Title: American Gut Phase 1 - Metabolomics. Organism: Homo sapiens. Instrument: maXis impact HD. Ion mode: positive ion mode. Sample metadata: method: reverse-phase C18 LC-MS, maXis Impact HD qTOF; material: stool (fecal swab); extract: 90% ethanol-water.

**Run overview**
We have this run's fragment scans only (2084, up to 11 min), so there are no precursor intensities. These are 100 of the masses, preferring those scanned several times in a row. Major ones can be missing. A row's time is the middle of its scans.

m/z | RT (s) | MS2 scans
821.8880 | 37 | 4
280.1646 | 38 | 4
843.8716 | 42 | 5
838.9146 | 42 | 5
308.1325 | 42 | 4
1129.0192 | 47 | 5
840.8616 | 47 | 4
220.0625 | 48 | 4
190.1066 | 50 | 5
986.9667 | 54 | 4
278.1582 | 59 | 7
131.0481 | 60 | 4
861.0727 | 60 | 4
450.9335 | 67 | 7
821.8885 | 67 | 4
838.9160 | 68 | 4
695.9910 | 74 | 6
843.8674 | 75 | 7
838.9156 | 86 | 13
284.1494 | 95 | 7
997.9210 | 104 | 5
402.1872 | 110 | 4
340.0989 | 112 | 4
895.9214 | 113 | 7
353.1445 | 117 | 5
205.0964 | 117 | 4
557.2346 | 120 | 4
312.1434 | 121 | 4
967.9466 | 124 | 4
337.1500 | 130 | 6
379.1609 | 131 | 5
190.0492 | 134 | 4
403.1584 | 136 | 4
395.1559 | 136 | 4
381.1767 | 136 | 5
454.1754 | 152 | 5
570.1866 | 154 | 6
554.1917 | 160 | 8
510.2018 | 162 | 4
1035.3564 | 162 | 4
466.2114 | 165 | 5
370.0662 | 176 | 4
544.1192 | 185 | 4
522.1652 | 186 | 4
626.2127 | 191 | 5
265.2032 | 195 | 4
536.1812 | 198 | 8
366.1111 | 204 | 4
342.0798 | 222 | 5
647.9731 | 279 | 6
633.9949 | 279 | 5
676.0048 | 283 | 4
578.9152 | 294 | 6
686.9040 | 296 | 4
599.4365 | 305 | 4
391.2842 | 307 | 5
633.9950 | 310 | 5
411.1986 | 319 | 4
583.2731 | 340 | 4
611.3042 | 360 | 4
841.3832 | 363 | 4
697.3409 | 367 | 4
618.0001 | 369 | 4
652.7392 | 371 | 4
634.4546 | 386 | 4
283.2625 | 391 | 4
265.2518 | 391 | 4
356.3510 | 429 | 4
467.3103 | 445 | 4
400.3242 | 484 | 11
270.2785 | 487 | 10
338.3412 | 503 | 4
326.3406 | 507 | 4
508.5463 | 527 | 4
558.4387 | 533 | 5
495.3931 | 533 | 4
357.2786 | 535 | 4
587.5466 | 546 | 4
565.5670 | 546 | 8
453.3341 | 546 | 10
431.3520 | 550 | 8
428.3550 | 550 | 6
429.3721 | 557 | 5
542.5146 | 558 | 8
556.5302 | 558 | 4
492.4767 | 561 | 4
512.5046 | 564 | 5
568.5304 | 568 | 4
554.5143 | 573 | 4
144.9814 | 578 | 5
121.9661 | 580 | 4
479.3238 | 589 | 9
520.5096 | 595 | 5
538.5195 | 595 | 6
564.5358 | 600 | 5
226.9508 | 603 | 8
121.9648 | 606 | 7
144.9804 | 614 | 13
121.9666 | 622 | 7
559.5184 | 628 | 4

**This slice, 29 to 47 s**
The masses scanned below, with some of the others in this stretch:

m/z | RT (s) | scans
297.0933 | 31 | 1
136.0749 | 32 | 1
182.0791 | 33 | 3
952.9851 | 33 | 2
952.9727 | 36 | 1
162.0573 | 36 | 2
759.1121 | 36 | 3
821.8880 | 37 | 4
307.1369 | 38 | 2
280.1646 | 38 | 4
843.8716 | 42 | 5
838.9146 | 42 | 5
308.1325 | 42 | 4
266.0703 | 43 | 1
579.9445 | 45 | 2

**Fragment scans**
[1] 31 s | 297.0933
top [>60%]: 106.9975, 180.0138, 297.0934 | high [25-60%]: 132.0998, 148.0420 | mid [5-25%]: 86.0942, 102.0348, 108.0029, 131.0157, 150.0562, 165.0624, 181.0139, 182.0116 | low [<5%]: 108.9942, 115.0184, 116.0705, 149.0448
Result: C10H20N2O4S2, [M+H]+: Penicillamine disulfide or an isomer (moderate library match). CC(C)(SSC(C)(C)C(N)C(=O)O)C(N)C(=O)O.
Fragment ions: 297.0934: C10H21N2O4S2+ precursor | 180.0138: C5H10NO2S2+ | 148.0420: C5H10NO2S+ | 131.0157: C5H7O2S+ | 116.0705: C5H10NO2+ | 106.9975: C3H7S2+

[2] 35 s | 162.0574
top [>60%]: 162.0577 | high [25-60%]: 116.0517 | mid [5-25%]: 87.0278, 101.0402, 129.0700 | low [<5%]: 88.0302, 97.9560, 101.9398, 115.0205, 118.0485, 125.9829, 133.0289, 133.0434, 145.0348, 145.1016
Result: Ion C6H12NO2S+, likely [M+H]+ of C6H11NO2S; structure open. This scan alone may not settle the call.
Fragment ions: 162.0577: C6H12NO2S+ precursor | 116.0517: C5H10NS+ loss of CH2O2
Candidates for C6H11NO2S [M+H]+, with the chance of each: S-allyl-L-cysteine, C=CCSCC(N)C(=O)O: 0.42 | 6-methylthiomorpholine-3-carboxylic acid, CC1CNC(C(=O)O)CS1: 0.03 | none of these: 0.55

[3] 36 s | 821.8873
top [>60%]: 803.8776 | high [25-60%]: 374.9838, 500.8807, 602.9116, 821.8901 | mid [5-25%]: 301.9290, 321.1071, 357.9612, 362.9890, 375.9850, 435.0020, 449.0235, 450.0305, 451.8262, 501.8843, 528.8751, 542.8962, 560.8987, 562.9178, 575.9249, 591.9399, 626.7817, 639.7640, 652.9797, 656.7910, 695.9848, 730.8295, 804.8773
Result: Composition C31H18Cl6NO13+; not identified further.
Fragment ions: 821.8901: C31H18Cl6NO13+ precursor | 803.8776: C31H16Cl6NO12+ loss of H2O | 591.9399: C27H15Cl5NO4+ | 449.0235: C20H14ClO10+ | 362.9890: C16H8ClO8+ | 357.9612: C14H8Cl2O7+• | 301.9290: C3H6Cl2NO11+

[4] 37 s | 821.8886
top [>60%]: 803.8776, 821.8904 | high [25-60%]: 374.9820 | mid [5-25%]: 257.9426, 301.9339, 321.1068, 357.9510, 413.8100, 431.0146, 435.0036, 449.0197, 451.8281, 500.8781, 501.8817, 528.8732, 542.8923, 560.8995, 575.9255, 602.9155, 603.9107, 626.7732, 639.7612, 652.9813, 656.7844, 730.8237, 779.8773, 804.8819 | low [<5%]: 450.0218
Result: Composition C31H18Cl6NO13+; not identified further. This scan alone may not settle the call.
Fragment ions: 821.8904: C31H18Cl6NO13+ precursor | 803.8776: C31H16Cl6NO12+ loss of H2O | 779.8773: C29H16Cl6NO12+ loss of C2H2O | 730.8237: C28H9Cl6O11+ loss of C3H9NO2 | 542.8923: C19H12Cl5O8+ | 357.9510: C13H6Cl2NO7+

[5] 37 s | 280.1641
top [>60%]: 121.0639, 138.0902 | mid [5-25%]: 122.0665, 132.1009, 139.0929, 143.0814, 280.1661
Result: Formula candidates: C14H22N3O3+ 0.08.

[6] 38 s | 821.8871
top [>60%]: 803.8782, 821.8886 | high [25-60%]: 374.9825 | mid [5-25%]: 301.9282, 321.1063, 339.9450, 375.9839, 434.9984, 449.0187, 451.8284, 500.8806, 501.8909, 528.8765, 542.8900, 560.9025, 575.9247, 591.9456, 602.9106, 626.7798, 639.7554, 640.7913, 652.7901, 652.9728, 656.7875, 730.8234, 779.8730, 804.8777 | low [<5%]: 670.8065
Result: Composition C31H18Cl6NO13+; not identified further. This scan alone may not settle the call.
Fragment ions: 821.8886: C31H18Cl6NO13+ precursor | 803.8782: C31H16Cl6NO12+ loss of H2O | 779.8730: C29H16Cl6NO12+ loss of C2H2O | 730.8234: C28H9Cl6O11+ loss of C3H9NO2 | 602.9106: C28H12Cl5O5+ | 339.9450: C6H8Cl2NO11+ | 301.9282: C3H6Cl2NO11+

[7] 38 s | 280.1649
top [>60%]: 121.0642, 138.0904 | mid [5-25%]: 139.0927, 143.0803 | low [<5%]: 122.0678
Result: Formula candidates: C14H22N3O3+ 0.81. The first would be C14H21N3O3 as [M+H]+. Assuming C14H22N3O3+: assigned product ions: 143.0803 C6H11N2O2+, 138.0904 C8H12NO+, 121.0642 C8H9O+.

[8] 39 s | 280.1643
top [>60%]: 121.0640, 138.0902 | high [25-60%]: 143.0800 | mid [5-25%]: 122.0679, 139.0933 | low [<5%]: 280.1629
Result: Small ions: 143.0800 C6H11N2O2+. Formula candidates: C14H22N3O3+ 0.26.

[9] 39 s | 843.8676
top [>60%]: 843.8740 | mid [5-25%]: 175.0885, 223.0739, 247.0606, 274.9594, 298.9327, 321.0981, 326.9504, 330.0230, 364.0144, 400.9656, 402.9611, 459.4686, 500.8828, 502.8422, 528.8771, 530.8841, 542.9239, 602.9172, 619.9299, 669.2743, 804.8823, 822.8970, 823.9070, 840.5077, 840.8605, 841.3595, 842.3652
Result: Best ion formula, uncertain: C31H17Cl6NNaO13+. This ion alone may not settle the call.
Fragment ions: 843.8740: C31H17Cl6NNaO13+ precursor | 330.0230: C15H8NO8+ | 321.0981: C19H15NO4+• | 223.0739: C15H11O2+

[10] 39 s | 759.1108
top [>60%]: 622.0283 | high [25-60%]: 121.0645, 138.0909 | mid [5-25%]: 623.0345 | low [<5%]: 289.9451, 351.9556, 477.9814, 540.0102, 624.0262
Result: Small ions: 138.0909 C8H12NO+, 121.0645 C8H9O+.

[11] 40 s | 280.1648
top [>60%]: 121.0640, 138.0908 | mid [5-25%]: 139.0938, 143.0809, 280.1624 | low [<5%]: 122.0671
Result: Formula candidates: C14H22N3O3+ 0.60. The first would be C14H21N3O3 as [M+H]+. Assuming C14H22N3O3+: assigned ions: 143.0809 C6H11N2O2+, 138.0908 C8H12NO+, 121.0640 C8H9O+.

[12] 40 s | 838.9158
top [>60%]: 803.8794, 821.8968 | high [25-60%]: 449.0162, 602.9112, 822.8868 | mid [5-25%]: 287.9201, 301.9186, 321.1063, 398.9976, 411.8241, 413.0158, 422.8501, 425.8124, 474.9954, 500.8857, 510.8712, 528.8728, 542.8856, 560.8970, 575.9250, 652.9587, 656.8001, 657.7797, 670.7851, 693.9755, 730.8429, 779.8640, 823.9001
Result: Best ion formula, uncertain: C31H21Cl6N2O13+. This ion alone may not settle the call.
Fragment ions: 803.8794: C31H16Cl6NO12+ loss of H2O + NH3 | 730.8429: C25H13Cl6O13+ | 656.8001: C17H7Cl6N2O13+ | 652.9587: C28H18Cl5N2O6+ | 321.1063: C15H17N2O6+

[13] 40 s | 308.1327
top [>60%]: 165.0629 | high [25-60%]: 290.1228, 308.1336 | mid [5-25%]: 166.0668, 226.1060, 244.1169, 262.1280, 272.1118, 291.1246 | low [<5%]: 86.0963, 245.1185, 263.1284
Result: Ion C12H22NO8+, likely [M+H]+ of C12H21NO8; structure open. This scan alone may not settle the call.
Fragment ions: 308.1336: C12H22NO8+ precursor | 290.1228: C12H20NO7+ loss of H2O | 272.1118: C12H18NO6+ loss of 2 H2O | 262.1280: C11H20NO6+ loss of CH2O2 | 244.1169: C11H18NO5+ loss of CH2O2 + H2O | 226.1060: C11H16NO4+

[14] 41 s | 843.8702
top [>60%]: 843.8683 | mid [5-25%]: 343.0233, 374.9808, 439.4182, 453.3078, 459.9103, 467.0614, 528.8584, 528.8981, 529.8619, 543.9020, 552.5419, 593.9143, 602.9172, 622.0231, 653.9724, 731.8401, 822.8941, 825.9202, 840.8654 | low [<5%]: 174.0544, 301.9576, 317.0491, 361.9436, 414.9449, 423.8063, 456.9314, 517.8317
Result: Composition C31H17Cl6NNaO13+; not identified further. This ion alone may not settle the call.
Fragment ions: 843.8683: C31H17Cl6NNaO13+ precursor | 301.9576: C9H7Cl2NNaO5+ | 174.0544: C10H8NO2+

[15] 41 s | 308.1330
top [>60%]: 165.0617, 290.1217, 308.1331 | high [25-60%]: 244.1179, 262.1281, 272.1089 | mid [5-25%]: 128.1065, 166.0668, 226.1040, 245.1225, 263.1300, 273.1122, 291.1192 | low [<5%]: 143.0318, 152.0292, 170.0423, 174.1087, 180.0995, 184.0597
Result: Ion C12H22NO8+, likely [M+H]+ of C12H21NO8; structure open. This scan alone may not settle the call.
Fragment ions: 308.1331: C12H22NO8+ precursor | 290.1217: C12H20NO7+ loss of H2O | 262.1281: C11H20NO6+ loss of CH2O2 | 244.1179: C11H18NO5+ loss of CH2O2 + H2O | 128.1065: C7H14NO+

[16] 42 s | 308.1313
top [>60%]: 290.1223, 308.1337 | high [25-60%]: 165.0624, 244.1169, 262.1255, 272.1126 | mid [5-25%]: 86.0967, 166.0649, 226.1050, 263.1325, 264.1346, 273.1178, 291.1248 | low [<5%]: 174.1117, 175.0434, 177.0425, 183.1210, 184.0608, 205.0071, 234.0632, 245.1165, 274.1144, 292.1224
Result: Losses from the precursor: CH2O2 to 262.1255. Small ions: 86.0967 C5H12N+.

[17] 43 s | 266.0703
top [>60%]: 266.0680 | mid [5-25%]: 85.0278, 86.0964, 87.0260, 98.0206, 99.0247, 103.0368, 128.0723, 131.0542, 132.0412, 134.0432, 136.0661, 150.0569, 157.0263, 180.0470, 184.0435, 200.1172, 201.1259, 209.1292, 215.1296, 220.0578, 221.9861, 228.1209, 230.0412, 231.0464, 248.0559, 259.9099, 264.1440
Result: Small ions: 86.0964 C5H12N+, 85.0278 C4H5O2+. Commonly read as 86.0964 (leucine or isoleucine immonium), though other structures fit.

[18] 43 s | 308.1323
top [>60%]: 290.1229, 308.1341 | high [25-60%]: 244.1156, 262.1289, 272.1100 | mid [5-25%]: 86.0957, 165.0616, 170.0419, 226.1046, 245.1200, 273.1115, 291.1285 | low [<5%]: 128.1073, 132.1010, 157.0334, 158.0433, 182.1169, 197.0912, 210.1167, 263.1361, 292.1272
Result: Composition C12H22NO8+; not identified further.
Fragment ions: 308.1341: C12H22NO8+ precursor | 290.1229: C12H20NO7+ loss of H2O | 272.1100: C12H18NO6+ loss of 2 H2O | 244.1156: C11H18NO5+ loss of CH2O2 + H2O | 158.0433: C6H8NO4+ | 128.1073: C7H14NO+ | 86.0957: C5H12N+

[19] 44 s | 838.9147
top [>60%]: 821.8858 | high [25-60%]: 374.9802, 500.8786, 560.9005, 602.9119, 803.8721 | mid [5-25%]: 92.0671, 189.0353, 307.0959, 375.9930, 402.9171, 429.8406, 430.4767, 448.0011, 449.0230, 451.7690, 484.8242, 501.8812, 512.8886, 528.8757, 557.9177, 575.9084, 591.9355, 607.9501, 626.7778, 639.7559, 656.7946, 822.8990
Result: Losses from the precursor: NH3 to 821.8858, H2O + NH3 to 803.8721.

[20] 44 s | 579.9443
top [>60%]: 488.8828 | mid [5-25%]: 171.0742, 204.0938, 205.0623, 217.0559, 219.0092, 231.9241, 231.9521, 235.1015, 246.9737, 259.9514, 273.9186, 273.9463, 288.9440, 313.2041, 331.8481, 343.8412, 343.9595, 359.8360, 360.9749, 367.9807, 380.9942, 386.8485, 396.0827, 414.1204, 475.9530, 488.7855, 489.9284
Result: Reads as inorganic or metal-containing ion.

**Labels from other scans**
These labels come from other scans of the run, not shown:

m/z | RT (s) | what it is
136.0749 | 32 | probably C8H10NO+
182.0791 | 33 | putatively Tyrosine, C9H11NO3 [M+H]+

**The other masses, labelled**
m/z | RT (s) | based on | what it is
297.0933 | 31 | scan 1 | tentatively Penicillamine disulfide or an isomer, C10H20N2O4S2 [M+H]+
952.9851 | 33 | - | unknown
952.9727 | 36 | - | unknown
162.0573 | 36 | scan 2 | probably C6H11NO2S [M+H]+
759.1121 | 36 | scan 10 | unknown
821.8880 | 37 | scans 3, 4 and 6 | C31H18Cl6NO13+
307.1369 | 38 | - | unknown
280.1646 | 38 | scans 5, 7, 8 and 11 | unknown
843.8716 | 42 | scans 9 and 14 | tentatively C31H17Cl6NNaO13+
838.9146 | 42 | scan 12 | tentatively C31H21Cl6N2O13+
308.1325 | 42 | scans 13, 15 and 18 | probably C12H21NO8 [M+H]+
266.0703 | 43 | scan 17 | unknown
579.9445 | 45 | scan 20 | probably an inorganic or metal-containing ion